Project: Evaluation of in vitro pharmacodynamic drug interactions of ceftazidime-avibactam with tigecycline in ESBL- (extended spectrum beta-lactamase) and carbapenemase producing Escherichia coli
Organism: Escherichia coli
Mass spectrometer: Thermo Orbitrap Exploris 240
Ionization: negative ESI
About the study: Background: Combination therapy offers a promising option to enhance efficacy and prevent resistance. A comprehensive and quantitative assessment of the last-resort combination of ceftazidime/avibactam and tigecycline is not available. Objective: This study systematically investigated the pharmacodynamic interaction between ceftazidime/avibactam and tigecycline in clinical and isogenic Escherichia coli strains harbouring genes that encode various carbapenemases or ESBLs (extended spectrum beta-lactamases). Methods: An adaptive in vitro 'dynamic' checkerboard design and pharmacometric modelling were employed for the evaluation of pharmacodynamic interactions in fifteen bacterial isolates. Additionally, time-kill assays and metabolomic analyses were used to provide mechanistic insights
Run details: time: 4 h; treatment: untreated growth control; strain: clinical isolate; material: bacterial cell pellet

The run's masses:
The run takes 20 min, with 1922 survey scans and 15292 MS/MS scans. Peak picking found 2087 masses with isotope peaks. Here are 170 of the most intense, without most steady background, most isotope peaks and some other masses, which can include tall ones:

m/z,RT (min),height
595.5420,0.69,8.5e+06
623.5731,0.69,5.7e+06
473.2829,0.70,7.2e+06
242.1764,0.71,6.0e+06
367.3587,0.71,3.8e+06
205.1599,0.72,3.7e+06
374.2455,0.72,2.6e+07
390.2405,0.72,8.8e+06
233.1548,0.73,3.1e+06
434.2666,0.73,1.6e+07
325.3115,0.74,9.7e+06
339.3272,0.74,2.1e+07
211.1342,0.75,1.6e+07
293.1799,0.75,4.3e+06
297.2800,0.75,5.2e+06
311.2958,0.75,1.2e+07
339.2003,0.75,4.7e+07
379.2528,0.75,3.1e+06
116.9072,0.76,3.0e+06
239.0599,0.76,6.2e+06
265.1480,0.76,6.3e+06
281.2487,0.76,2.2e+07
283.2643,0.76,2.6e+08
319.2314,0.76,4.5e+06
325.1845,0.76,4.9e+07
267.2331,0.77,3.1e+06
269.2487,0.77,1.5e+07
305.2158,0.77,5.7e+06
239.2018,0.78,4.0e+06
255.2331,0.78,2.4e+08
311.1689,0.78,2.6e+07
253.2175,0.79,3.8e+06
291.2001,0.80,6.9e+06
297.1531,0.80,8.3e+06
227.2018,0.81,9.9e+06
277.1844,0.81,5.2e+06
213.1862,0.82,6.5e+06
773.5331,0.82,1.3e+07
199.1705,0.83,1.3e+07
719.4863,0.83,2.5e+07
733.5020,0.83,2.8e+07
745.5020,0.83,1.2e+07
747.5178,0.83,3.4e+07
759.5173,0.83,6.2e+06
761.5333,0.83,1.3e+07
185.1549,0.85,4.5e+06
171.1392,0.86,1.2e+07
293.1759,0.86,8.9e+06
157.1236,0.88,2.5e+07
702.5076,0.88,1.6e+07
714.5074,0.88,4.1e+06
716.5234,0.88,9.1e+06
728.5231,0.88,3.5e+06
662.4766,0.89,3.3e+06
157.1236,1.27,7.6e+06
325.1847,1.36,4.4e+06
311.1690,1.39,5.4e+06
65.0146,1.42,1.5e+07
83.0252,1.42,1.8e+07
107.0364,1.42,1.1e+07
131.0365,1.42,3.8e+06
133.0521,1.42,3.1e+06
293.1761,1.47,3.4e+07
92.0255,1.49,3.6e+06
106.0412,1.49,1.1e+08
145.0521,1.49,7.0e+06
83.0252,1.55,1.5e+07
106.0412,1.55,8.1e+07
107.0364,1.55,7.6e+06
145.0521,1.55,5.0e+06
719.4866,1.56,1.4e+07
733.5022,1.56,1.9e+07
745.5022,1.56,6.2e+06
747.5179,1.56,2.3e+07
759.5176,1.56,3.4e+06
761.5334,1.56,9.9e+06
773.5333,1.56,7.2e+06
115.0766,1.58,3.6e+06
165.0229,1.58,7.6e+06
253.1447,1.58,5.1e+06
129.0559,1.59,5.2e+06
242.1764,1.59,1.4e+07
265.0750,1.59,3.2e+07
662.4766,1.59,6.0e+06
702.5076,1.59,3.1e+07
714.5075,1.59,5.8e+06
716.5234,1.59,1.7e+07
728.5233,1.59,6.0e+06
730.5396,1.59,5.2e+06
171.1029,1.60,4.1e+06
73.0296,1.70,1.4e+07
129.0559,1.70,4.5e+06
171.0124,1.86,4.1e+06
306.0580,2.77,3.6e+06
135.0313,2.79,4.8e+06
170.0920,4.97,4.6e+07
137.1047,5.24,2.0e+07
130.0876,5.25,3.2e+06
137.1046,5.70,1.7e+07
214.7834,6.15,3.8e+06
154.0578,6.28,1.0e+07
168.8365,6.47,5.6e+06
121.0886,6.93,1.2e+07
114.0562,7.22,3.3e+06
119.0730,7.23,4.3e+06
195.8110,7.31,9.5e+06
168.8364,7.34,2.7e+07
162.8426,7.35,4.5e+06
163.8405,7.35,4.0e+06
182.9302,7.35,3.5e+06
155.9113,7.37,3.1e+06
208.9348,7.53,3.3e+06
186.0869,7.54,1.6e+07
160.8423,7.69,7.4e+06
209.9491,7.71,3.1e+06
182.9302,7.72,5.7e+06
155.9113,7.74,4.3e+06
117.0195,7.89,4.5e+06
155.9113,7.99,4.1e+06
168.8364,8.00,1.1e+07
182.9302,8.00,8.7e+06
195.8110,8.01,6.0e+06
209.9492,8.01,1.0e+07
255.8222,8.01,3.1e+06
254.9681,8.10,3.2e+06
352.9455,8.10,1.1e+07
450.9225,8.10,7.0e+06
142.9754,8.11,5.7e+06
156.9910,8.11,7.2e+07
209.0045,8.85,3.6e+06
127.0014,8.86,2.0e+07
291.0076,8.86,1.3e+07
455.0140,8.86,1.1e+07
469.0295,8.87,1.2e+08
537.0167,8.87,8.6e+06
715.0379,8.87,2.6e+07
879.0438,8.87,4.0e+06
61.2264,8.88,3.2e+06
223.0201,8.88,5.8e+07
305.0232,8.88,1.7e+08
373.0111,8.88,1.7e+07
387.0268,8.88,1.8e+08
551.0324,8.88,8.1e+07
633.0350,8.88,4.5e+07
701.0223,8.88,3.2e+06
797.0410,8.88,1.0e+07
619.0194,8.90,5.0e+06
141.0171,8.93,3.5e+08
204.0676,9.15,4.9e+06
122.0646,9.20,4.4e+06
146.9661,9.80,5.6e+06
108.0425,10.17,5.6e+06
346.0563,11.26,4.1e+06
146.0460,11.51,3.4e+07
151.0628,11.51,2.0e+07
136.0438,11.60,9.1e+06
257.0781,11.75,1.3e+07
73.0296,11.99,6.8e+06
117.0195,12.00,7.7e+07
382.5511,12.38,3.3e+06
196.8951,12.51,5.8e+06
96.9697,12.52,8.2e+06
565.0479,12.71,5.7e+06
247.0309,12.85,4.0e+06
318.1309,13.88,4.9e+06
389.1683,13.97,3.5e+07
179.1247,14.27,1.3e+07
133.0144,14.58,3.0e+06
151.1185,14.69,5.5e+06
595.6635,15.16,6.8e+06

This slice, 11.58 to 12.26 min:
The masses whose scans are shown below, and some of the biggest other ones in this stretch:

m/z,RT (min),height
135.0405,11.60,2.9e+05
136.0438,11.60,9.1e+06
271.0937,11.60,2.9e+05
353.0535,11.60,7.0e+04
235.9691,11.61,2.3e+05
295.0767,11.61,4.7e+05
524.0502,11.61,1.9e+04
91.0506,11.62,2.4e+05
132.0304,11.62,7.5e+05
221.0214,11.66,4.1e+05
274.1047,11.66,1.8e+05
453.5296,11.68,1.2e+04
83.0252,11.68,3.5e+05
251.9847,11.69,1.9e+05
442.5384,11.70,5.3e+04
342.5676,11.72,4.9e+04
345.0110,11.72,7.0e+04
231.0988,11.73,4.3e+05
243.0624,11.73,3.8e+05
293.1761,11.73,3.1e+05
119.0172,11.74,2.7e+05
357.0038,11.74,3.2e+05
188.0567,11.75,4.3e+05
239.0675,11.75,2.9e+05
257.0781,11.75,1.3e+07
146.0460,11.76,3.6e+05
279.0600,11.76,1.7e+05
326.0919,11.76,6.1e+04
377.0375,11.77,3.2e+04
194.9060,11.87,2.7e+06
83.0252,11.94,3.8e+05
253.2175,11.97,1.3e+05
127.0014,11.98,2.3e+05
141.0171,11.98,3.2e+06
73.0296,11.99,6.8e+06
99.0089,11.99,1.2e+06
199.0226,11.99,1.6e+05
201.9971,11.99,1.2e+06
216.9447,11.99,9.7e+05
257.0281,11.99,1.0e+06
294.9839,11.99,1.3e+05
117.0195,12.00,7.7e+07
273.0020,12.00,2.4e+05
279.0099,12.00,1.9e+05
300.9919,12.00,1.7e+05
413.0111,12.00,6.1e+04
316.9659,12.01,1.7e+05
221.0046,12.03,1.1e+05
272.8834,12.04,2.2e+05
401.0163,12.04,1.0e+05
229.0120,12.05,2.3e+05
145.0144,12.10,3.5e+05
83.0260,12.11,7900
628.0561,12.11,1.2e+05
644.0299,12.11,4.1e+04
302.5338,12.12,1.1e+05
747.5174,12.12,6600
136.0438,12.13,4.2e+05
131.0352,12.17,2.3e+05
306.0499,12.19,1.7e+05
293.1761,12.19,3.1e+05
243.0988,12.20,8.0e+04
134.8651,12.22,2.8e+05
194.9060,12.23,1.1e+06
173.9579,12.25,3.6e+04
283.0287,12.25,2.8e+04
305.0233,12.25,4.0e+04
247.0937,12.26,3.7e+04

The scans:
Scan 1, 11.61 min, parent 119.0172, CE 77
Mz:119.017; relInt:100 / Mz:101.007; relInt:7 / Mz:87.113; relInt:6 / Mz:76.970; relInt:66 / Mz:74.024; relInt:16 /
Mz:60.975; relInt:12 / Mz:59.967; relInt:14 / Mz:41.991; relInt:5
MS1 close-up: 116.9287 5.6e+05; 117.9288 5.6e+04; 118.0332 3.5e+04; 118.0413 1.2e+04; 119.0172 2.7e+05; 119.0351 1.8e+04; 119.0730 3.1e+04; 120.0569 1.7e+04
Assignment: Best ion formula, uncertain: C4H7O2S-. Class: Sulfonyls.
Peaks:
119.017 precursor
101.007 C4H5OS- (H2O lost)
76.970 CHO2S- (C3H6 lost)
60.975 CHOS- (C3H6O lost)

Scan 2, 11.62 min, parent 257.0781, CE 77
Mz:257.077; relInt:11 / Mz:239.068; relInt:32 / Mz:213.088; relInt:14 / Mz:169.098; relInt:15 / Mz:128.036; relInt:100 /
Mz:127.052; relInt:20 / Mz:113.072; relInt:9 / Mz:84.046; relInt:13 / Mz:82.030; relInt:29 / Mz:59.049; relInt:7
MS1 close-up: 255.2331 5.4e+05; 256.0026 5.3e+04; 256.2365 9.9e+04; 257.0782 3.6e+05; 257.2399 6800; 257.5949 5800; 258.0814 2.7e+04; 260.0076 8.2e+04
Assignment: Composition C10H13N2O6-; not identified further. Class: Carboxylic acids and derivatives.
Peaks:
257.077 precursor
239.068 C10H11N2O5- (H2O lost)
213.088 C9H13N2O4- (CO2 lost)
169.098 C8H13N2O2- (C2O4 lost)
128.036 C5H6NO3-
127.052 C5H7N2O2-
113.072 C5H9N2O-
84.046 C4H6NO-
82.030 C4H4NO-

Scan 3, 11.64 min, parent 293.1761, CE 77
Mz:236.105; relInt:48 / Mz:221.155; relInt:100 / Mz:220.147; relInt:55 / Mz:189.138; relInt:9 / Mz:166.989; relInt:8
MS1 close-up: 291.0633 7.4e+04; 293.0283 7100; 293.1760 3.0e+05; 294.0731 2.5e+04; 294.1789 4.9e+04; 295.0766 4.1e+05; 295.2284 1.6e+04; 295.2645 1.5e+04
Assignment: Composition C17H25O4-; not identified further. Class: Prenol lipids.
Peaks:
236.105 C13H16O4-•
221.155 C14H21O2- (C3H4O2 lost)
220.147 C14H20O2-•

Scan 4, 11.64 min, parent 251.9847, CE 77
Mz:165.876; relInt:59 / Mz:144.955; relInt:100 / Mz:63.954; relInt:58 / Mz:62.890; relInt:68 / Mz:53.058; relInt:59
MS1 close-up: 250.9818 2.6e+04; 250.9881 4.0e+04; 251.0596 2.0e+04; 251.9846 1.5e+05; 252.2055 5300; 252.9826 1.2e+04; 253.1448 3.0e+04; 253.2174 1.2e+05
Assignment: Likely inorganic or metal-containing ion.

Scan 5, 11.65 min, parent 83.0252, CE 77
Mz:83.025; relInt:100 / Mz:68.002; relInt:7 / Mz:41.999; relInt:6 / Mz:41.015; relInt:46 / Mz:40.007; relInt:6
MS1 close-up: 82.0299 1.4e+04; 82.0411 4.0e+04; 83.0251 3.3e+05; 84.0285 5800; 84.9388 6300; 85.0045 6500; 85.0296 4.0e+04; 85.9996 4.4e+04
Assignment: Likely formula C3H4N2O ([M-H]-, ion C3H3N2O-).
Peaks:
83.025 precursor
68.002 C2N2O-•
41.999 CNO- (C2H3N lost)
Structure candidates for C3H4N2O [M-H]-, most likely first:
N-cyanoacetamide, CC(=O)NC#N 43%
not listed 57%

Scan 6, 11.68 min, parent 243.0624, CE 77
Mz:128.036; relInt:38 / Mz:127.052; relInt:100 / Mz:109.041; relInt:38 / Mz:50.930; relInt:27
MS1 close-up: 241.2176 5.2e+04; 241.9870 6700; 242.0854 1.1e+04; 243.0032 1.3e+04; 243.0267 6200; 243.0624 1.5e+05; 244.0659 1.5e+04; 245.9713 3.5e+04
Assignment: Composition C9H11N2O6-; not identified further. Class: Carboxylic acids and derivatives.
Peaks:
128.036 C5H6NO3-
127.052 C5H7N2O2-
109.041 C5H5N2O-
Structure candidates for C9H12N2O6 [M-H]-, most likely first:
PyroGlu-Asp, O=C(O)CC(NC(=O)C1CCC(=O)N1)C(=O)O 12%
CC1NC(=O)COC(=O)COC(=O)CNC1=O (in silico) 10%
C=COC(=O)C(=O)NC(CCC(N)=O)C(=O)O (in silico) 6%
not listed 72%

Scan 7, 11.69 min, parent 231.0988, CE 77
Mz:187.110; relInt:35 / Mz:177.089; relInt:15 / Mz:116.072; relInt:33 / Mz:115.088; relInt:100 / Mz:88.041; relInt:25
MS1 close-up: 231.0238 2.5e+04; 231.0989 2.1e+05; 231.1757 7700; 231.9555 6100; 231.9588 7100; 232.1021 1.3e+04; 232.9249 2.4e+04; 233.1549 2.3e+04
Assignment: Likely formula C9H16N2O5 ([M-H]-, ion C9H15N2O5-). Class: Carboxylic acids and derivatives.
Peaks:
177.089 C6H13N2O4- (C3H2O lost)
116.072 C5H10NO2-
115.088 C5H11N2O-
88.041 C3H6NO2-
Structure candidates for C9H16N2O5 [M-H]-, most likely first:
H-val-asp-oh, CC(C)C(N)C(=O)NC(CC(=O)O)C(=O)O 5%
Aspartyl-Valine, CC(C)C(NC(=O)C(N)CC(=O)O)C(=O)O 5%
not listed 90%

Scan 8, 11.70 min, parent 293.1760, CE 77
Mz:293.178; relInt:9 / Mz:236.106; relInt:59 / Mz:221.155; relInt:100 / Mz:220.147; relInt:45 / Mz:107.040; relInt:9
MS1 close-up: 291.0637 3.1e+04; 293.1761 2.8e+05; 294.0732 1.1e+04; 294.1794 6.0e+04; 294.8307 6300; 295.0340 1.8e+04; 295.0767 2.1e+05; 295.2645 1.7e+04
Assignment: Likely formula C17H26O4 ([M-H]-, ion C17H25O4-).
Peaks:
293.178 precursor
236.106 C13H16O4-•
221.155 C14H21O2- (C3H4O2 lost)
220.147 C14H20O2-•
Structure candidates for C17H26O4 [M-H]-, most likely first:
CC(C)(C)C1=CC(O)(CCC(=O)O)C=C(C(C)(C)C)C1=O 36%
CCOC(=O)C1=CC(O)(C(C)(C)C)C(=O)C(C(C)(C)C)=C1 4%
(3,5-ditert-butyl-4-hydroxyphenyl) 3-hydroxypropanoate, CC(C)(C)c1cc(OC(=O)CCO)cc(C(C)(C)C)c1O 4%
not listed 56%

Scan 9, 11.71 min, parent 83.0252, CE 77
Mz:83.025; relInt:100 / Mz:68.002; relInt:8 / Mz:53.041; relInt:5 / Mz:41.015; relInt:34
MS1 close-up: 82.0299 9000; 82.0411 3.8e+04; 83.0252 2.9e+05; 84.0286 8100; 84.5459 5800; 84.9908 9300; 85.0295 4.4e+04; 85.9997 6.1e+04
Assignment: Likely formula C3H4N2O ([M-H]-, ion C3H3N2O-).
Peaks:
83.025 precursor
68.002 C2N2O-•
Structure candidates for C3H4N2O [M-H]-, most likely first:
N-cyanoacetamide, CC(=O)NC#N 36%
not listed 64%

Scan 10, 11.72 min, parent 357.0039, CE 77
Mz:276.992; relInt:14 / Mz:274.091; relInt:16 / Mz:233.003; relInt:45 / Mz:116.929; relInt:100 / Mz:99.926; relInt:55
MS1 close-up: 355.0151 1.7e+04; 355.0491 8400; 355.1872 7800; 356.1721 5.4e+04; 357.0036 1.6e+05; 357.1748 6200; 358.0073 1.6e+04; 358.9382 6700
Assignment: Likely inorganic or metal-containing ion.

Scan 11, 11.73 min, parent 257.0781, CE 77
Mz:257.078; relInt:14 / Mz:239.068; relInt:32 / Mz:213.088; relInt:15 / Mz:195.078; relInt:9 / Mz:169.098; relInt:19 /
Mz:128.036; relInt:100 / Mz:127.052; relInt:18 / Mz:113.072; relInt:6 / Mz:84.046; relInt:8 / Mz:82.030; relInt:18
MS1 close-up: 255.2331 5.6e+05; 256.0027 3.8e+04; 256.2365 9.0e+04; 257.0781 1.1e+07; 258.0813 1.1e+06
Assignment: Composition C10H13N2O6-; not identified further. Class: Carboxylic acids and derivatives.
Peaks:
257.078 precursor
239.068 C10H11N2O5- (H2O lost)
213.088 C9H13N2O4- (CO2 lost)
195.078 C9H11N2O3- (CH2O3 lost)
169.098 C8H13N2O2- (C2O4 lost)
128.036 C5H6NO3-
127.052 C5H7N2O2-
113.072 C5H9N2O-
84.046 C4H6NO-
82.030 C4H4NO-

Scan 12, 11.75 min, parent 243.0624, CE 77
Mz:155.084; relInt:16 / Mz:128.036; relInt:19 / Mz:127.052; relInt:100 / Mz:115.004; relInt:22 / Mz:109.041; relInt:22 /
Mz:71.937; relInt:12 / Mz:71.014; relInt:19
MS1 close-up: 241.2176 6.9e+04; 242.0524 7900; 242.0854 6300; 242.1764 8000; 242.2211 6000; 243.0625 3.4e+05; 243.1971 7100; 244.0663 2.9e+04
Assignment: Composition C9H11N2O6-; not identified further.
Peaks:
155.084 C7H11N2O2- (C2O4 lost)
128.036 C5H6NO3-
127.052 C5H7N2O2-
115.004 C4H3O4-
109.041 C5H5N2O-
71.014 C3H3O2-

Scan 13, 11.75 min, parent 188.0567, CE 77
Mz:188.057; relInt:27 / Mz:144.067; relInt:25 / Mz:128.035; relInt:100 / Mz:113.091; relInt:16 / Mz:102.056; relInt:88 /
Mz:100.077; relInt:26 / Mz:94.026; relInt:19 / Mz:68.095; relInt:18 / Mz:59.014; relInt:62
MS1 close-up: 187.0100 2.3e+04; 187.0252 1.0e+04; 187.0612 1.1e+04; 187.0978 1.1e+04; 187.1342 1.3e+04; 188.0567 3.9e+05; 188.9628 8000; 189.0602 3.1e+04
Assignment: Level 3: C7H11NO5 | [M-H]- | N-acetyl-dl-glutamic acid or isomer | C(=O)(O)CCC(NC(C)=O)C(=O)O. Compound class: Organic acids and derivatives > Carboxylic acids and derivatives.
Peaks:
188.057 precursor
144.067 C6H10NO3- (CO2 lost)
128.035 C5H6NO3- (C2H4O2 lost)
102.056 C4H8NO2- (C3H2O3 lost)
100.077 C5H10NO- (C2O4 lost)
59.014 C2H3O2-

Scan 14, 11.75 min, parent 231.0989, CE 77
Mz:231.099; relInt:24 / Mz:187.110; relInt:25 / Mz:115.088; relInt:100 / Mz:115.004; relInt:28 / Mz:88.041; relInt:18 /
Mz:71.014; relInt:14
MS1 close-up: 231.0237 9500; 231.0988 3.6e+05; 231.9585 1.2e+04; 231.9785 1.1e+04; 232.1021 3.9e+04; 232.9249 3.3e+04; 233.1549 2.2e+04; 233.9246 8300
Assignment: Composition C9H15N2O5-; not identified further. Class: Carboxylic acids and derivatives.
Peaks:
231.099 precursor
187.110 C8H15N2O3- (CO2 lost)
115.088 C5H11N2O-
115.004 C4H3O4-
88.041 C3H6NO2-
71.014 C3H3O2-

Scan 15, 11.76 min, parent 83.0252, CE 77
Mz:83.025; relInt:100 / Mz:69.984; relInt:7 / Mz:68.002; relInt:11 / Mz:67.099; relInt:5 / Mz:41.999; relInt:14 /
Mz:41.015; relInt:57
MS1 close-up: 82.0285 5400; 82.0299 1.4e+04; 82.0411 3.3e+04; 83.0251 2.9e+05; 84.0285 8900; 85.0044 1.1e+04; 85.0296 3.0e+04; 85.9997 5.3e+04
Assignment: Likely formula C3H4N2O ([M-H]-, ion C3H3N2O-).
Peaks:
83.025 precursor
68.002 C2N2O-•
41.999 CNO- (C2H3N lost)
Structure candidates for C3H4N2O [M-H]-, most likely first:
N-cyanoacetamide, CC(=O)NC#N 37%
not listed 63%

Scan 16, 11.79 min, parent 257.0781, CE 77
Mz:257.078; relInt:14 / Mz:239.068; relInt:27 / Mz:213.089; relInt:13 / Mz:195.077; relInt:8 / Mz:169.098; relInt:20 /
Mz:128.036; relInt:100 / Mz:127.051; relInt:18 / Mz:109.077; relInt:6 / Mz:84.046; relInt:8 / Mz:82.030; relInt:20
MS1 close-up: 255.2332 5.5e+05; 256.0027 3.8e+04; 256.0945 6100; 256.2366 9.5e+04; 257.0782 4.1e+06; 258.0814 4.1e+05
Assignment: Composition C10H13N2O6-; not identified further. Class: Carboxylic acids and derivatives.
Peaks:
257.078 precursor
239.068 C10H11N2O5- (H2O lost)
213.089 C9H13N2O4- (CO2 lost)
195.077 C9H11N2O3- (CH2O3 lost)
169.098 C8H13N2O2- (C2O4 lost)
128.036 C5H6NO3-
127.051 C5H7N2O2-
109.077 C6H9N2-
84.046 C4H6NO-
82.030 C4H4NO-

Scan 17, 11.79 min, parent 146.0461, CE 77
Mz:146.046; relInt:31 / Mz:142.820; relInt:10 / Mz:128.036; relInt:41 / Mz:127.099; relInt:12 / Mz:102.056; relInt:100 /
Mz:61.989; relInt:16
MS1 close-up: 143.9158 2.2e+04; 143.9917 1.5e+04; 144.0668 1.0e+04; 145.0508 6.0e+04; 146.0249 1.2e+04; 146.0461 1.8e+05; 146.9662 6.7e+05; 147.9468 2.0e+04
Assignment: Composition C5H8NO4-; not identified further. Class: Carboxylic acids and derivatives.
Peaks:
146.046 precursor
128.036 C5H6NO3- (H2O lost)
102.056 C4H8NO2- (CO2 lost)

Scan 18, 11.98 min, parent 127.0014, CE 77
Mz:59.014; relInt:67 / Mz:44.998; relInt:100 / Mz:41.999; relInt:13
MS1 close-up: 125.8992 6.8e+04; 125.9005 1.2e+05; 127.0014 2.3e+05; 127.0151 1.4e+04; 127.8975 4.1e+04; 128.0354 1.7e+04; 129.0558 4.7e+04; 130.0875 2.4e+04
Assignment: Probably not a sample metabolite as such: salt cluster ion, C3H4O4Na-.

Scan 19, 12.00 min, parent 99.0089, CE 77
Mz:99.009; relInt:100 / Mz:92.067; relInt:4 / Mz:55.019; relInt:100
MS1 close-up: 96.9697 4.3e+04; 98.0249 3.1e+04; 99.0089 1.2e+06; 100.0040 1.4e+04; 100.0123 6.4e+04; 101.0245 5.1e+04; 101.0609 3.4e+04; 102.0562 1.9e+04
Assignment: Likely formula C4H4O3 ([M-H]-, ion C4H3O3-).
Peaks:
99.009 precursor
55.019 C3H3O- (CO2 lost)
Structure candidates for C4H4O3 [M-H]-, most likely first:
Succinic anhydride, O=C1CCC(=O)O1 8%
O=C(O)C1=CC1O (in silico) 3%
O=C(O)C1C2OC21 (in silico) 3%
not listed 86%

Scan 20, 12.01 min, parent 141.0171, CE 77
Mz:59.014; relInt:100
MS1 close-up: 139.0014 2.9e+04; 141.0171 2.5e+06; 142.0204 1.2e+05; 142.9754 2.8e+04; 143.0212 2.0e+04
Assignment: Best ion formula, uncertain: C4H6NaO4-. This ion alone may not settle the call.
Peaks:
59.014 C2H3O2- (C2H3NaO2 lost)

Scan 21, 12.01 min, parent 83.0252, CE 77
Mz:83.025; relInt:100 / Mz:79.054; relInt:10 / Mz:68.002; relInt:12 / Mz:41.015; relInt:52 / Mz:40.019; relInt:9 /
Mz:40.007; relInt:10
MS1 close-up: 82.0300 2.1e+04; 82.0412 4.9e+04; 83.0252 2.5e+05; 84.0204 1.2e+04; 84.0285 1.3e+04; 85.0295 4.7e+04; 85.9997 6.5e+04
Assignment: Likely formula C3H4N2O ([M-H]-, ion C3H3N2O-).
Peaks:
83.025 precursor
68.002 C2N2O-•
40.019 C2H2N- (HNCO lost)
Structure candidates for C3H4N2O [M-H]-, most likely first:
1,3-Dihydroimidazol-2-one, O=c1[nH]cc[nH]1 28%
Cyanoacetamide, N#CCC(N)=O 4%
not listed 68%

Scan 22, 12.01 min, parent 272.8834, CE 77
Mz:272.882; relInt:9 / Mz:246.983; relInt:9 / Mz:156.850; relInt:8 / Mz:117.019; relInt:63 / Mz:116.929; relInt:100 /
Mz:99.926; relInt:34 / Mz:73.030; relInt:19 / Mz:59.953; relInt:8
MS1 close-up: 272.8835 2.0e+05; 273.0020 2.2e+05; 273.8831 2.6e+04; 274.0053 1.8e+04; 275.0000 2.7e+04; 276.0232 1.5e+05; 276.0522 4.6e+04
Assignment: Likely inorganic or metal-containing ion. The spectrum may be mixed.

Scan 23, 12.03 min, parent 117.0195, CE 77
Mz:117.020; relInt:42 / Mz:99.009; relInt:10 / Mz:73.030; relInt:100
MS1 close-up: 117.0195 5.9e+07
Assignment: [M-H]- of C4H6O4; a weak lead is Succinic acid, O=C(O)CCC(=O)O or something close to it.
Peaks:
117.020 precursor
99.009 C4H3O3- (H2O lost)
73.030 C3H5O2- (CO2 lost)
Structure candidates for C4H6O4 [M-H]-, most likely first:
Succinic acid, O=C(O)CCC(=O)O 44%
not listed 56%

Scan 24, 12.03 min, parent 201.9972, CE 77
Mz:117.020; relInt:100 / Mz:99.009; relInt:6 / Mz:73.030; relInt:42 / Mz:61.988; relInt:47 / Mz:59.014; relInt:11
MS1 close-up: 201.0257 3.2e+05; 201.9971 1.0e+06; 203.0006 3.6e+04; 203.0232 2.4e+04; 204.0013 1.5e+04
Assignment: No confident formula. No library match.

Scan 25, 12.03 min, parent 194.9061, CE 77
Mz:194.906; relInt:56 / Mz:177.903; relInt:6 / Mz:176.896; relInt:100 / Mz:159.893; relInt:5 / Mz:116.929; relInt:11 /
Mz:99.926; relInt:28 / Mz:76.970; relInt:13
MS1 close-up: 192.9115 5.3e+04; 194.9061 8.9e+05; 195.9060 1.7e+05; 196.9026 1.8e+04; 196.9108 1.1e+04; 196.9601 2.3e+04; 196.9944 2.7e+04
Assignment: Likely inorganic or metal-containing ion.

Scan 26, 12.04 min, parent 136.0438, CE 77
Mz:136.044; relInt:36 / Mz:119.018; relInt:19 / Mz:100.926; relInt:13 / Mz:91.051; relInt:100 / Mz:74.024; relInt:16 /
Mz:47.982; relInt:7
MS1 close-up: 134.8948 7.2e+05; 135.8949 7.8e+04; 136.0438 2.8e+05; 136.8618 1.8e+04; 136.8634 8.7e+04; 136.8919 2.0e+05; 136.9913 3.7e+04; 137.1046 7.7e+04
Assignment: Best ion formula, uncertain: C4H10NO2S-.

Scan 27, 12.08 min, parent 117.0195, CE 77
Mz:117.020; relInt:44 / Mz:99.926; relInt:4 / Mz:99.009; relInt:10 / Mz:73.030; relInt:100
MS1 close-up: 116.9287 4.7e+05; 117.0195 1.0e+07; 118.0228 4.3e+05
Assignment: [M-H]- of C4H6O4; best candidate, uncertain: Succinic acid, O=C(O)CCC(=O)O.
Peaks:
117.020 precursor
99.009 C4H3O3- (H2O lost)
73.030 C3H5O2- (CO2 lost)
Structure candidates for C4H6O4 [M-H]-, most likely first:
Succinic acid, O=C(O)CCC(=O)O 59%
not listed 41%

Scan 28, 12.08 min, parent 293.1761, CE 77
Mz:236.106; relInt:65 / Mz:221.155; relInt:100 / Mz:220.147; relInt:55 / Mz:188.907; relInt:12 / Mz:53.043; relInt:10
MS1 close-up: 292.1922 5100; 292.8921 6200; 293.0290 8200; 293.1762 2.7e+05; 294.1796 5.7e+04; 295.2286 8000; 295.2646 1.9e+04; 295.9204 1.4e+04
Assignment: Tentative formulas, best first: C17H25O4-, score 0.86. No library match.

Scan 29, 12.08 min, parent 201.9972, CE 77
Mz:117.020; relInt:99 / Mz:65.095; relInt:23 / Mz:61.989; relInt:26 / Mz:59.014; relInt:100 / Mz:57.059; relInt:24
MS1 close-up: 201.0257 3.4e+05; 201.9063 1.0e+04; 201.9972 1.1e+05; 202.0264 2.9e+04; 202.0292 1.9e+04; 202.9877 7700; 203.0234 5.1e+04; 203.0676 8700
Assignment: No confident formula. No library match.

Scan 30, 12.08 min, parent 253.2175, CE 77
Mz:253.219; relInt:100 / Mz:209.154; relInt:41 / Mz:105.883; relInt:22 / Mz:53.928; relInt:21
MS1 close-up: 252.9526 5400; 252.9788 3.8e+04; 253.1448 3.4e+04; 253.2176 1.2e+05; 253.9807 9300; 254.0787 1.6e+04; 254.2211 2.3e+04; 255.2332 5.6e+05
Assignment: Likely formula C16H30O2 ([M-H]-, ion C16H29O2-).

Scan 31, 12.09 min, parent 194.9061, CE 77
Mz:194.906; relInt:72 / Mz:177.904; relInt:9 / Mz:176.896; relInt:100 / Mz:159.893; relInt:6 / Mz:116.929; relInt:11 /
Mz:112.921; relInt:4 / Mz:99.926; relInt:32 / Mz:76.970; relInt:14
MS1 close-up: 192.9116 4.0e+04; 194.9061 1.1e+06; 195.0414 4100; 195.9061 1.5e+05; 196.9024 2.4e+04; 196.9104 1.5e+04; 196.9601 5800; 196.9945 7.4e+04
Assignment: Likely inorganic or metal-containing ion.

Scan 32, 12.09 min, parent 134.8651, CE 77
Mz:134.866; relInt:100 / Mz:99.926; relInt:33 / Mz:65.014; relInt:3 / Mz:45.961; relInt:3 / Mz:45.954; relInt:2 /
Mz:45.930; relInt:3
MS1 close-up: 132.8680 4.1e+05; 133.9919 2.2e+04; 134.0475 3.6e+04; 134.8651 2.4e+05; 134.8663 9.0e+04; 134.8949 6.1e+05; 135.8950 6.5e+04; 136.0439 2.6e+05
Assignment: Likely inorganic or metal-containing ion. The spectrum may be mixed.

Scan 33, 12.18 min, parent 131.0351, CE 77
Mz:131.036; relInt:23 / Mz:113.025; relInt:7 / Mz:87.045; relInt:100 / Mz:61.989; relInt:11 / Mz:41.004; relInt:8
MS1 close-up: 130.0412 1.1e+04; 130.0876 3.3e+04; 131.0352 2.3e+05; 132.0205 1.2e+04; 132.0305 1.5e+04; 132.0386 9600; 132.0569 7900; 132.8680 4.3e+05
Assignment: Composition C5H7O4-; not identified further. Class: Fatty Acyls.
Peaks:
131.036 precursor
113.025 C5H5O3- (H2O lost)
87.045 C4H7O2- (CO2 lost)
41.004 C2HO- (C3H6O3 lost)

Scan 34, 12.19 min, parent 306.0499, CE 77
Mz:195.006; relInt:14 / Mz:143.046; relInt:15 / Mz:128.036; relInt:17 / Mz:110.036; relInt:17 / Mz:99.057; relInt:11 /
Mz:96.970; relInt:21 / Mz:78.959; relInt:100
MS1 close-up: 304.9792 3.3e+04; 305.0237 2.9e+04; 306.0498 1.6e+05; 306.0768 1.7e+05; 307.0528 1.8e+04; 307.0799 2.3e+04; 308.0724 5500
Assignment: 2'-deoxycytidine 5'-monophosphate, Nc1ccn(C2CC(O)C(COP(=O)(O)O)O2)c(=O)n1; C9H14N3O7P, [M-H]-. No standard was run. Class: Pyrimidine nucleotides.
Peaks:
195.006 C5H8O6P- (piece *C1CC(O)C(COP(=O)(O)O)O1)
143.046 C5H7N2O3-
128.036 C5H6NO3-
110.036 C4H4N3O- (piece *n1ccc(N)nc1=O)
99.057 C4H7N2O-
96.970 H2O4P- dihydrogen phosphate
78.959 O3P- metaphosphate
Structure candidates for C9H14N3O7P [M-H]-, most likely first:
2'-deoxycytidine 5'-monophosphate, Nc1ccn(C2CC(O)C(COP(=O)(O)O)O2)c(=O)n1 92%
not listed 8%

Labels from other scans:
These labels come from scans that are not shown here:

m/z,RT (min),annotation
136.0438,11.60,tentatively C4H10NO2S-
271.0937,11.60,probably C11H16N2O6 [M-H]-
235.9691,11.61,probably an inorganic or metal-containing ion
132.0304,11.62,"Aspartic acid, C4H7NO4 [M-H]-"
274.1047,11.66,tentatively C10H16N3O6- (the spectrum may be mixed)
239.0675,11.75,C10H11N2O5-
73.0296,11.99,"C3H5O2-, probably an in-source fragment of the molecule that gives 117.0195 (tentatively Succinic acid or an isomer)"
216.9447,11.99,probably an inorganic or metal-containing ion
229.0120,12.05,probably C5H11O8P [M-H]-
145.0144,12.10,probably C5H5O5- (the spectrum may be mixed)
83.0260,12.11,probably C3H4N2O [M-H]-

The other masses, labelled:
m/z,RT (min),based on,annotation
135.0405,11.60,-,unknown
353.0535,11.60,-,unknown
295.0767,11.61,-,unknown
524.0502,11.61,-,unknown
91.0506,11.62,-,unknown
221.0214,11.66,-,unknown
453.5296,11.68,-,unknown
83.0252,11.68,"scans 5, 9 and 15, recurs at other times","probably C3H4N2O [M-H]- (perhaps background, or a peak's tail)"
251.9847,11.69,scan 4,probably an inorganic or metal-containing ion
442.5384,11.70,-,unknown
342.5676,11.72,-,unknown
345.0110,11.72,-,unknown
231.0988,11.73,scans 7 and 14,probably C9H16N2O5 [M-H]-
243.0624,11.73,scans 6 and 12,C9H11N2O6-
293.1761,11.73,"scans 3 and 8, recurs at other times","probably C17H26O4 [M-H]- (perhaps background, or a peak's tail)"
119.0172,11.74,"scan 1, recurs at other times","tentatively C4H7O2S- (perhaps background, or a peak's tail)"
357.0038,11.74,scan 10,probably an inorganic or metal-containing ion
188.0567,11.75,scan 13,"tentatively N-acetyl-dl-glutamic acid or an isomer, C7H11NO5 [M-H]-"
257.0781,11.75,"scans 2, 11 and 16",C10H13N2O6-
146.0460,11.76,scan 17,C5H8NO4-
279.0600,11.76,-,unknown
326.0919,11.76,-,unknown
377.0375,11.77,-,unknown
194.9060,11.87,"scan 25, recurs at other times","probably an inorganic or metal-containing ion (perhaps background, or a peak's tail)"
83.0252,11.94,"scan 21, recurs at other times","probably C3H4N2O [M-H]- (perhaps background, or a peak's tail)"
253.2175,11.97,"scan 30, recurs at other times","probably C16H30O2 [M-H]- (perhaps background, or a peak's tail)"
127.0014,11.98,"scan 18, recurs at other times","probably a salt cluster ion (perhaps background, or a peak's tail)"
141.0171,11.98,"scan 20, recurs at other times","tentatively C4H6NaO4- (perhaps background, or a peak's tail)"
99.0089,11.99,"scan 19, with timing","C4H3O3-, probably an in-source fragment of the molecule that gives 117.0195 (tentatively Succinic acid or an isomer)"
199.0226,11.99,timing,probably [M-H+CH3COONa]- of the molecule that gives 117.0195 (tentatively Succinic acid or an isomer)
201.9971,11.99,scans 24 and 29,unknown
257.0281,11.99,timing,probably [2M+Na-2H]- of the molecule that gives 117.0195 (tentatively Succinic acid or an isomer)
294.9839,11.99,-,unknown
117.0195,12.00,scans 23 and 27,"tentatively Succinic acid or an isomer, C4H6O4 [M-H]-"
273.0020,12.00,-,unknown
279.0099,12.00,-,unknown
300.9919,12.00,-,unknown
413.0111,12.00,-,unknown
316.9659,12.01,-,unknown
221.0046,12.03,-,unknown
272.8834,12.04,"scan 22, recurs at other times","probably an inorganic or metal-containing ion (perhaps background, or a peak's tail)"
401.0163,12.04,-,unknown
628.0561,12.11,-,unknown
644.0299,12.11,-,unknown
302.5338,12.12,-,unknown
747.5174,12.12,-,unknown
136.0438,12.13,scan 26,tentatively C4H10NO2S-
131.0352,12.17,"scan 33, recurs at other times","C5H7O4- (perhaps background, or a peak's tail)"
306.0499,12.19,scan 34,"2'-deoxycytidine 5'-monophosphate, C9H14N3O7P [M-H]-"
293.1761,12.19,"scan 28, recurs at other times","unknown (perhaps background, or a peak's tail)"
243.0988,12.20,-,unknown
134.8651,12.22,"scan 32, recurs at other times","probably an inorganic or metal-containing ion (perhaps background, or a peak's tail)"
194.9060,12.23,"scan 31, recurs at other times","probably an inorganic or metal-containing ion (perhaps background, or a peak's tail)"
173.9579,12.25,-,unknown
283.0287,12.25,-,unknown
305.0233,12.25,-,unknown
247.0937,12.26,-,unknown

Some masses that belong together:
- At 12.00 min, 5 masses probably come from one molecule, tentatively Succinic acid or an isomer (C4H6O4): 117.0195 [M-H]-, 199.0226 [M-H+CH3COONa]-, 257.0281 [2M+Na-2H]-, 73.0296 fragment and 99.0089 fragment.